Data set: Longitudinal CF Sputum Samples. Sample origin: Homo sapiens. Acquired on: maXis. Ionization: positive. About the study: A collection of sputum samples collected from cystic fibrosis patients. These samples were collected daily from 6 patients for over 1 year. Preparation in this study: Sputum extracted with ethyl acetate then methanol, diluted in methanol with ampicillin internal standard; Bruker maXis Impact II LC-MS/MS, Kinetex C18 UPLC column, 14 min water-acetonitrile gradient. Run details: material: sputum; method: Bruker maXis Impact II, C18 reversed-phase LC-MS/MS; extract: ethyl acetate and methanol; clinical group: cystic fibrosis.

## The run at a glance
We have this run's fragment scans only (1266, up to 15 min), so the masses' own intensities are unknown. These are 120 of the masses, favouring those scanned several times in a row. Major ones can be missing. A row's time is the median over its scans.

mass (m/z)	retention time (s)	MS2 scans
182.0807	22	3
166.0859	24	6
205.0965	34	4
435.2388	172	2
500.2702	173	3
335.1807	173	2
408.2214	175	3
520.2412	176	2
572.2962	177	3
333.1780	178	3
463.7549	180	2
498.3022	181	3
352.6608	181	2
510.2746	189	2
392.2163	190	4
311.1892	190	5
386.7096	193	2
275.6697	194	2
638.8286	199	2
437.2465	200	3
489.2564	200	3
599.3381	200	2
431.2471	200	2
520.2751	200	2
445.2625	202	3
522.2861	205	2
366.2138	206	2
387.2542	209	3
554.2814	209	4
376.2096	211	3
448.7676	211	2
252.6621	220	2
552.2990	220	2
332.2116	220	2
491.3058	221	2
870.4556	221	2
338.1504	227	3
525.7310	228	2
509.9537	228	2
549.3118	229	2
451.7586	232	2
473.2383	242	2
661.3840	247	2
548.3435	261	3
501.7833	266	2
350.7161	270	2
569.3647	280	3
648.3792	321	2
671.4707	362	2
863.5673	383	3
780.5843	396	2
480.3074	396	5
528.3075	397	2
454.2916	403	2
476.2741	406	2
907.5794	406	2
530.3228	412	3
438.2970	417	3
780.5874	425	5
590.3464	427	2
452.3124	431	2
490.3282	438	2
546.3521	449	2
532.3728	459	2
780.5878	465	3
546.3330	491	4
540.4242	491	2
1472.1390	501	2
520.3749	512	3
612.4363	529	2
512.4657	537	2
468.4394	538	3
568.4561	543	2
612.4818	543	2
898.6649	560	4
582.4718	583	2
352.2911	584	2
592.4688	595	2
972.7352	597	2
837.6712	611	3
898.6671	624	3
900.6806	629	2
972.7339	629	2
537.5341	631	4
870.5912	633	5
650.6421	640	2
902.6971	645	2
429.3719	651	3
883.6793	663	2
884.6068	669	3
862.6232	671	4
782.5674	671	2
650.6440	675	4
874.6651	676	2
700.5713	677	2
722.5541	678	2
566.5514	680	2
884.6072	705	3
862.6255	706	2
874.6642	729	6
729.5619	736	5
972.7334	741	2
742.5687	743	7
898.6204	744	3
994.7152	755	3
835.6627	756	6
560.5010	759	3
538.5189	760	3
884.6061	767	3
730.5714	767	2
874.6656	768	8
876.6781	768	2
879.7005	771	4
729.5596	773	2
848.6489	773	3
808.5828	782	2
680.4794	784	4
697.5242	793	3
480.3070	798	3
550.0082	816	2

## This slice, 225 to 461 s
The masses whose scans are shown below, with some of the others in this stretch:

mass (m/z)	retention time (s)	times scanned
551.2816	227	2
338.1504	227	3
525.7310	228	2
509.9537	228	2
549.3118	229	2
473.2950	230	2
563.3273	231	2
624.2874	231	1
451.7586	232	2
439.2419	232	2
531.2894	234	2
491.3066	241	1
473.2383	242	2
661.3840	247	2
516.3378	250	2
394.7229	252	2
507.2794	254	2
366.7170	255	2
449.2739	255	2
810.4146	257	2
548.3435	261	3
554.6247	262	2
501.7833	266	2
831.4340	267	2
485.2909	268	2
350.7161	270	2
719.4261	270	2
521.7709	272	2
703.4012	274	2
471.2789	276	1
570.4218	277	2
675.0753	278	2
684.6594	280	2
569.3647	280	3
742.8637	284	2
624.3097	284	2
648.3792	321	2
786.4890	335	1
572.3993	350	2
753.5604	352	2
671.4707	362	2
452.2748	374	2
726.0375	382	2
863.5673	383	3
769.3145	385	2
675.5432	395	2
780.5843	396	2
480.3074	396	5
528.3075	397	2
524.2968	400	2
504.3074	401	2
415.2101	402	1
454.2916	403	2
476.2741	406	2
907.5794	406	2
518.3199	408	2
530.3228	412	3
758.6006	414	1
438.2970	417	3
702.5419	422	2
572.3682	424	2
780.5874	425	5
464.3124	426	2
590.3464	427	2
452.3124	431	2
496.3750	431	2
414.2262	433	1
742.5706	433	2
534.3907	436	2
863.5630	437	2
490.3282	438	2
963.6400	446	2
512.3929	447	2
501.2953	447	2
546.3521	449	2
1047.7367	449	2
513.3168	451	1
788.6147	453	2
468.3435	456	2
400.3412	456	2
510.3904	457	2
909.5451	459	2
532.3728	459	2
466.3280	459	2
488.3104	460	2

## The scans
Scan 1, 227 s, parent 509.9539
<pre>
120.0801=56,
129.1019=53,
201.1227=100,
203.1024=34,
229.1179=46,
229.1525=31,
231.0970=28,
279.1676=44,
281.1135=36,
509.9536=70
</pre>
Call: By mass alone: 129.1019 C6H13N2O+, 120.0801 C8H10N+. Commonly read as 120.0801 (phenylalanine immonium), though other structures fit.

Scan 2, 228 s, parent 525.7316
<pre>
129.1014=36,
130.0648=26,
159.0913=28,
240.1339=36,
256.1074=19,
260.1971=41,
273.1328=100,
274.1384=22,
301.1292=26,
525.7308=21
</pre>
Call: By mass alone: 159.0913 C10H11N2+, 130.0648 C9H8N+. Commonly read as 159.0913 (tryptophan immonium), 130.0648 (indole methylene), though other structures fit.

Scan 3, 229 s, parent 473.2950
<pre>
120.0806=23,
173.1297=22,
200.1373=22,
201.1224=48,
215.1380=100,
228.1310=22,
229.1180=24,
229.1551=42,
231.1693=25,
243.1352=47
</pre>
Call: Ion C22H41N4O7+, likely [M+H]+ of C22H40N4O7; structure open. This scan alone may not settle the call. Confidence 0.76.

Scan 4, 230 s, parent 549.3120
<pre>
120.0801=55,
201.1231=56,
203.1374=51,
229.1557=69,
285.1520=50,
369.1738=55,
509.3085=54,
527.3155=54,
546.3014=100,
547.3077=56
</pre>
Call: By mass alone: 120.0801 C8H10N+. Commonly read as 120.0801 (phenylalanine immonium), though other structures fit.

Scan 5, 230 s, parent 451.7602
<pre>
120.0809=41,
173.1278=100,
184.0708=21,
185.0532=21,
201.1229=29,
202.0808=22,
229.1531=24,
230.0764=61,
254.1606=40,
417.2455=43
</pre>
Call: By mass alone: 173.1278 C8H17N2O2+, 120.0809 C8H10N+. Commonly read as 120.0809 (phenylalanine immonium), though other structures fit.

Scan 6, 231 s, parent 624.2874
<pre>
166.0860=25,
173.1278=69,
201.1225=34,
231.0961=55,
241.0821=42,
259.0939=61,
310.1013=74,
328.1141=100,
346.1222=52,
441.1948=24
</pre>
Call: Ion C28H42N5O11+, likely [M+H]+ of C28H41N5O11; structure open. Confidence 0.95.
Ranked candidates for C28H41N5O11 [M+H]+:
- 0.07 CCC(C)C(NC(=O)C(CO)NC(=O)C(CCC(=O)O)NC(=O)C(N)CCC(=O)O)C(=O)NC(Cc1ccccc1)C(=O)O (in silico)
- 0.03 CC(C)CC(NC(=O)C(CO)NC(=O)C(CCC(=O)O)NC(=O)C(N)CCC(=O)O)C(=O)NC(Cc1ccccc1)C(=O)O (in silico)
- 0.90 something else

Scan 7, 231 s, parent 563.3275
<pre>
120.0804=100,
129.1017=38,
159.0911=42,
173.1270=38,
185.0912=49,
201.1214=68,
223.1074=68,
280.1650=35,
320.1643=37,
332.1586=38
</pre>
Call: By mass alone: 159.0911 C10H11N2+, 129.1017 C6H13N2O+, 120.0804 C8H10N+. Commonly read as 159.0911 (tryptophan immonium), 120.0804 (phenylalanine immonium), though other structures fit.

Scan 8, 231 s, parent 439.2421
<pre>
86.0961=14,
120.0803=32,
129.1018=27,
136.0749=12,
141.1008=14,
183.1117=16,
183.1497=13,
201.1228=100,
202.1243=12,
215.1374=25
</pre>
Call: By mass alone: 136.0749 C8H10NO+, 129.1018 C6H13N2O+, 120.0803 C8H10N+, 86.0961 C5H12N+. Commonly read as 120.0803 (phenylalanine immonium), though other structures fit.

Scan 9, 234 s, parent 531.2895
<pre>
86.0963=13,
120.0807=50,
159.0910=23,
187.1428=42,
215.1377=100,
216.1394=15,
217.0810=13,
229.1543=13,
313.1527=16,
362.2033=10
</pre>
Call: By mass alone: 159.0910 C10H11N2+, 120.0807 C8H10N+, 86.0963 C5H12N+. Commonly read as 159.0910 (tryptophan immonium), 120.0807 (phenylalanine immonium), though other structures fit.

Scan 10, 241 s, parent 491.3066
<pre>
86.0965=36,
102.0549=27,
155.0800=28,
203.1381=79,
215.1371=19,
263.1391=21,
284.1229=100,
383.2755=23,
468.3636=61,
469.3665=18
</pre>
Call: Tentative composition C22H43N4O8+. Another ion of the same compound would help confirm this.

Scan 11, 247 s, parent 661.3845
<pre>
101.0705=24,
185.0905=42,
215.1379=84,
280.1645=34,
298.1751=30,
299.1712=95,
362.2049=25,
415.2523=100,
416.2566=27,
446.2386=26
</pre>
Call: By mass alone: 101.0705 C4H9N2O+.

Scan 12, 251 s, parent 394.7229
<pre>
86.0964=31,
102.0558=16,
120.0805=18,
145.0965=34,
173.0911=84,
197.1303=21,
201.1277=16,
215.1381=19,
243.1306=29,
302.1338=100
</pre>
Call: By mass alone: 145.0965 C6H13N2O2+, 120.0805 C8H10N+, 86.0964 C5H12N+. Commonly read as 120.0805 (phenylalanine immonium), 86.0964 (leucine or isoleucine immonium), though other structures fit.

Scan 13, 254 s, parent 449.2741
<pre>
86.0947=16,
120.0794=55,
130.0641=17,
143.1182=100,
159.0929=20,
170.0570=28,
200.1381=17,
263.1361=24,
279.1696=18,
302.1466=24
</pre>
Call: Tentative composition C23H37N4O5+. Confidence 0.59.

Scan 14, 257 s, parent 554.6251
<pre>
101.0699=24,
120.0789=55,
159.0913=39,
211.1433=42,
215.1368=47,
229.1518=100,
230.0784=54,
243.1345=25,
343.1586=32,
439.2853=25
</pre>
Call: By mass alone: 159.0913 C10H11N2+. Commonly read as 159.0913 (tryptophan immonium), though other structures fit.

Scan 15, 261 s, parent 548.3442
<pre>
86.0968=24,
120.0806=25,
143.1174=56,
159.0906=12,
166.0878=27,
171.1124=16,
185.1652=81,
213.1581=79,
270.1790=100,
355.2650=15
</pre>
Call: Ion C28H46N5O6+, likely [M+H]+ of C28H45N5O6; structure open. Confidence 0.96. Likely class: Polypeptides.

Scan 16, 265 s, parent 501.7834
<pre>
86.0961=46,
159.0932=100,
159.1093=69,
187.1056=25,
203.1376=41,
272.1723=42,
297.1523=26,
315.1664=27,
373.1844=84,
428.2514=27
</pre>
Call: By mass alone: 86.0961 C5H12N+. Commonly read as 86.0961 (leucine or isoleucine immonium), though other structures fit.

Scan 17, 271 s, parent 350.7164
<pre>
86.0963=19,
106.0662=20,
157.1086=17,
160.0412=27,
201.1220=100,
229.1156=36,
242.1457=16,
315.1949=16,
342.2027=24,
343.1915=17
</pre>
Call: By mass alone: 86.0963 C5H12N+. Commonly read as 86.0963 (leucine or isoleucine immonium), though other structures fit.

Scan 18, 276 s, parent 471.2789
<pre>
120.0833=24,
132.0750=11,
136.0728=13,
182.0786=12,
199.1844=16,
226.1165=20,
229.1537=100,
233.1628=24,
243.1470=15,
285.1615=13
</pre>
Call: Unknown.

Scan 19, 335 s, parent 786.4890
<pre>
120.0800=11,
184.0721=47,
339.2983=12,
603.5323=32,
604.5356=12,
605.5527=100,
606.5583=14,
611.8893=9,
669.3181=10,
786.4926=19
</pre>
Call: Peaks explained: 603.5323 C39H71O4+, 120.0800 C8H10N+. Tentative composition C41H73NO11P+.

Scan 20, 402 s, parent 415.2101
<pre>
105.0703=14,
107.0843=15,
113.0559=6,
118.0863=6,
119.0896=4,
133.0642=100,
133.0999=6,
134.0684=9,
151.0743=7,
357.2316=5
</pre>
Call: Peaks explained: 151.0743 C9H11O2+, 133.0642 C9H9O+, 107.0843 C8H11+, 105.0703 C8H9+. Composition C24H31O6+; not identified further. Confidence 0.91.

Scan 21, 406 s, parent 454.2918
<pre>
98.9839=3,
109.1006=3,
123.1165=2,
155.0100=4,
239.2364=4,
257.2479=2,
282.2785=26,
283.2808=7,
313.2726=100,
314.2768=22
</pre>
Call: Assigned product ions: 313.2726 C19H37O3+, 282.2785 C18H36NO+, 155.0100 C3H8O5P+. Fragments are those of a lysophosphatidylethanolamine. Mass fits LPE 16:0, C21H44NO7P, as [M+H]+.

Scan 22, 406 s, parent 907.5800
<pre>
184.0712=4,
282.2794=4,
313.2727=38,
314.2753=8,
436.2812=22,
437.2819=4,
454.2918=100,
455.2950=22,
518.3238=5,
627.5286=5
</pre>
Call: Elutes with scan 21, and together they fit one molecule, C21H44NO7P, as [M+H]+ there and [2M+H]+ here. That would make the ion C42H89N2O14P2+.

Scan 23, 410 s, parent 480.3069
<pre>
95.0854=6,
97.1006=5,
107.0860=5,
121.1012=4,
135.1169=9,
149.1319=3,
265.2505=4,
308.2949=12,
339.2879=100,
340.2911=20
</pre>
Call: Lipid: LPE 18:1 (C23H46NO7P, [M+H]+).

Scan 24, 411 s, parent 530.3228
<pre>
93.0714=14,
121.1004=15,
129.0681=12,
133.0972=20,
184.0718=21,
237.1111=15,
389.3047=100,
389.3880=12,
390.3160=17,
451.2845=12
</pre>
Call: Assigned product ions: 389.3047 C25H41O3+, 237.1111 C13H17O4+, 121.1004 C9H13+. Composition C27H49NO7P+; not identified further. Confidence 0.99. Likely class: Glycerophospholipids.

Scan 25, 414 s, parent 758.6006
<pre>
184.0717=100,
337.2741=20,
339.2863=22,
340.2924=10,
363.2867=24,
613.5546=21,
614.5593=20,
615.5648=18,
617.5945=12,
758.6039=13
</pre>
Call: Level 4: C43H85NO7P+.

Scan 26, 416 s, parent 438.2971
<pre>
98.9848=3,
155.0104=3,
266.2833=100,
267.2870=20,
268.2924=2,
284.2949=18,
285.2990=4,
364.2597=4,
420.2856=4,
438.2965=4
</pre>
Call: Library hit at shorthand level: LPE O-16:1 | C21H44NO6P | [M+H]+. Double-bond position and branching are not determined. Compound class: ether lysophosphatidylethanolamine.

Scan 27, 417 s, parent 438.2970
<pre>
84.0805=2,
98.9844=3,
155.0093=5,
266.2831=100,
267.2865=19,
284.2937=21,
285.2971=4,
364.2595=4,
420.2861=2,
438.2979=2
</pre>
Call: [M+H]+ of LPE O-16:1, C21H44NO6P; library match, given at the level the spectrum supports. The chain is known only by its carbons and double bonds. Class: ether lysophosphatidylethanolamine.

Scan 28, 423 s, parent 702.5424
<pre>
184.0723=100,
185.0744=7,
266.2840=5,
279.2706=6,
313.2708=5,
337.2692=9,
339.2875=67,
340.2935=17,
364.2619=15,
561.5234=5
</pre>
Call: Peaks explained: 364.2619 C25H34NO+, 339.2875 C21H39O3+. Composition C39H77NO7P+; not identified further. Confidence 1.00. Likely class: Glycerophospholipids.

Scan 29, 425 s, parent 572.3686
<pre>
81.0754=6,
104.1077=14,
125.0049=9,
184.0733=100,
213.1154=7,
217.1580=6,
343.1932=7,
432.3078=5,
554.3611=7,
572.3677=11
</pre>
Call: lysophosphatidylcholine; LPC 22:4; C30H54NO7P; [M+H]+.

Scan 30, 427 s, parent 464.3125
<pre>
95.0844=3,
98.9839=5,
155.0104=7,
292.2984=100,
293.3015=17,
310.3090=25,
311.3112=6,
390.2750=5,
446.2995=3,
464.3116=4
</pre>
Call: C23H46NO6P, seen as [M+H]+: LPE O-18:2. Double-bond position and branching are not determined. Belongs to ether lysophosphatidylethanolamine.

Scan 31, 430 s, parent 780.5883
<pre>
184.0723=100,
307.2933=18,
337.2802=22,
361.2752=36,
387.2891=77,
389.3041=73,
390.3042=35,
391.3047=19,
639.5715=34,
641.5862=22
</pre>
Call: Composition C45H83NO7P+; not identified further. Confidence 0.91. Likely class: Glycerophospholipids.

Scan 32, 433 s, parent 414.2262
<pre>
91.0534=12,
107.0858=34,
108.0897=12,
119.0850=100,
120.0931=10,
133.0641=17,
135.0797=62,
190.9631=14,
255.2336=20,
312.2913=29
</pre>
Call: Composition C24H32NO5+; not identified further. Confidence 0.98.

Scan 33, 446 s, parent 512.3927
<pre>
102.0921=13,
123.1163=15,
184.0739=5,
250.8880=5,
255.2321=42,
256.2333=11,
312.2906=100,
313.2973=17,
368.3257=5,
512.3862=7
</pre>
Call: Tentative composition C29H54NO6+. This scan alone may not settle the call.

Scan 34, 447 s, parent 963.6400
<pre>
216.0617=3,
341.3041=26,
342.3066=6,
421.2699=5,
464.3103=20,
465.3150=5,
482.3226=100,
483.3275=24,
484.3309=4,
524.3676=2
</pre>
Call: Composition C46H97N2O14P2+; not identified further. Confidence 0.95. Likely class: Glycerophospholipids.

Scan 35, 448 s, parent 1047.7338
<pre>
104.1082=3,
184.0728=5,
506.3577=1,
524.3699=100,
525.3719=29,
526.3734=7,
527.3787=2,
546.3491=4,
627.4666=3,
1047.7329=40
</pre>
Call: Composition C52H109N2O14P2+; not identified further. Some main peaks are unassigned, so the spectrum may be mixed.

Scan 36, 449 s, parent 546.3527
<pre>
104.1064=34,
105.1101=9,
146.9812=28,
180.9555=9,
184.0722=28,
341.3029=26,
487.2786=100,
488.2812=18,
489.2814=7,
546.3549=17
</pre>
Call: [M+Na]+ of C26H54NO7P. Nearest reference: LPC 18:0; the fit is partial. Compound class: lysophosphatidylcholine.

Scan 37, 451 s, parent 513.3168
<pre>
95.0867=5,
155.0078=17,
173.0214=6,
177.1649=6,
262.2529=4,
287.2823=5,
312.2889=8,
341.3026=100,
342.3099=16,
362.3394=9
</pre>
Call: Composition C24H50O9P+; not identified further. This scan alone may not settle the call.

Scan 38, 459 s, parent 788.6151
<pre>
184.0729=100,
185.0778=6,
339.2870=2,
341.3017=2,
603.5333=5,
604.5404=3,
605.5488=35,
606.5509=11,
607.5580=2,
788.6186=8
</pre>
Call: Fragment formulas: 605.5488 C39H73O4+, 603.5333 C39H71O4+. Level 3: PC 36:1 | C44H86NO8P | [M+H]+.

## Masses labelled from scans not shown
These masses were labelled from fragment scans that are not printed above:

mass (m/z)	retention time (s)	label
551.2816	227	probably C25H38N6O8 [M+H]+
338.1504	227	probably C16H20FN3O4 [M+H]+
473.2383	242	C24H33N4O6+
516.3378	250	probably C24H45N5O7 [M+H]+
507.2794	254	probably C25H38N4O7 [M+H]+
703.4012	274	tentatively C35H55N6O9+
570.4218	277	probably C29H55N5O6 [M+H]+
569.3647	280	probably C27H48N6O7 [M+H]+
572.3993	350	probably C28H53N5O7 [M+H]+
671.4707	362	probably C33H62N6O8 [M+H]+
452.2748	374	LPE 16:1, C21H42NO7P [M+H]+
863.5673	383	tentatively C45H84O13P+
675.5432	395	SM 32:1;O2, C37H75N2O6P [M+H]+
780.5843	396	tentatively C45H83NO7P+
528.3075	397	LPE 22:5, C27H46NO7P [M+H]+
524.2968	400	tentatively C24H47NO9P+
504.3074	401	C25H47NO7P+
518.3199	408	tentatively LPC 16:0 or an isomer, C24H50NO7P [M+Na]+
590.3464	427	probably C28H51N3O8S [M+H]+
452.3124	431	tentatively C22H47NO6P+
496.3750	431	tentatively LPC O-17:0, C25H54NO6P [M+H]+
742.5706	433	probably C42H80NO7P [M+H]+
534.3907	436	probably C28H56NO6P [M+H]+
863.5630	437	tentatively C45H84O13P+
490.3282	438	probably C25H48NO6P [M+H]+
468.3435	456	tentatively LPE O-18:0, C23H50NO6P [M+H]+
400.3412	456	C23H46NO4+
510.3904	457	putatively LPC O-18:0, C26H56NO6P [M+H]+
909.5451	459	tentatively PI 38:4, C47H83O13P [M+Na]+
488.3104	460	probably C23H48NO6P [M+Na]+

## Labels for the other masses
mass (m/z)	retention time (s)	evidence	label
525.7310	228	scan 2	unknown
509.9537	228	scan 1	unknown
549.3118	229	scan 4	unknown
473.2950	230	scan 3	probably C22H40N4O7 [M+H]+
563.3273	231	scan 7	unknown
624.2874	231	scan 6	probably C28H41N5O11 [M+H]+
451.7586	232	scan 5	unknown
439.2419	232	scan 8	unknown
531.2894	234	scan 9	unknown
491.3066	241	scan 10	tentatively C22H43N4O8+
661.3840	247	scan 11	unknown
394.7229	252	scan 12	unknown
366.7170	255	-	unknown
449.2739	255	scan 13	tentatively C23H37N4O5+
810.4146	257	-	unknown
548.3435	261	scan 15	probably C28H45N5O6 [M+H]+
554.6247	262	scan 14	unknown
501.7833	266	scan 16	unknown
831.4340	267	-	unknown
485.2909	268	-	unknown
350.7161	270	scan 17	unknown
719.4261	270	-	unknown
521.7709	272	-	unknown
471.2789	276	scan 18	unknown
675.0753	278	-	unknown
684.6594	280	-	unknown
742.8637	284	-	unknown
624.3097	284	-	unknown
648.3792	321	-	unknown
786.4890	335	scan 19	tentatively C41H73NO11P+
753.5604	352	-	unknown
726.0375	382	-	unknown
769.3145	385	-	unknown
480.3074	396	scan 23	LPE 18:1, C23H46NO7P [M+H]+
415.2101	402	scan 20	C24H31O6+
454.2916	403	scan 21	LPE 16:0, C21H44NO7P [M+H]+
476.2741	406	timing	probably [M+Na]+ of the molecule that gives 454.2916 (LPE 16:0)
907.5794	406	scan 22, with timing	probably [2M+H]+ of the molecule that gives 454.2916 (LPE 16:0)
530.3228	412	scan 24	C27H49NO7P+
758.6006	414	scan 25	C43H85NO7P+
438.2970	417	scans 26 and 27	putatively LPE O-16:1, C21H44NO6P [M+H]+
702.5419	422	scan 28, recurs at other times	C39H77NO7P+ (perhaps background, or a peak's tail)
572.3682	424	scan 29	LPC 22:4, C30H54NO7P [M+H]+
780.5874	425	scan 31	C45H83NO7P+
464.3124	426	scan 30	putatively LPE O-18:2, C23H46NO6P [M+H]+
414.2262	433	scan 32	C24H32NO5+
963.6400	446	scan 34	C46H97N2O14P2+
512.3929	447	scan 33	tentatively C29H54NO6+
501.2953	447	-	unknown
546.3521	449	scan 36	tentatively LPC 18:0 or an isomer, C26H54NO7P [M+Na]+
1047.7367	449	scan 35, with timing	probably [2M+H]+ of the molecule that gives 546.3521 (tentatively LPC 18:0 or an isomer)
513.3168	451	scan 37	probably C24H50O9P+
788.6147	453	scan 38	PC 36:1, C44H86NO8P [M+H]+
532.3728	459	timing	probably [M+Na]+ of the molecule that gives 510.3904 (putatively LPC O-18:0)
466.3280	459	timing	probably [M+H]+ of the molecule that gives 488.3104 (C23H48NO6P)

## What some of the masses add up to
- At 403 s, 3 masses probably come from one molecule, LPE 16:0 (C21H44NO7P): 454.2916 [M+H]+, 476.2741 [M+Na]+ and 907.5794 [2M+H]+.
- At 449 s, 2 masses probably come from one molecule, tentatively LPC 18:0 or an isomer (C26H54NO7P): 546.3521 [M+Na]+ and 1047.7367 [2M+H]+.
- At 457 s, 2 masses probably come from one molecule, putatively LPC O-18:0 (C26H56NO6P): 510.3904 [M+H]+ and 532.3728 [M+Na]+.
- At 460 s, 2 masses probably come from one molecule, C23H48NO6P: 488.3104 [M+Na]+ and 466.3280 [M+H]+.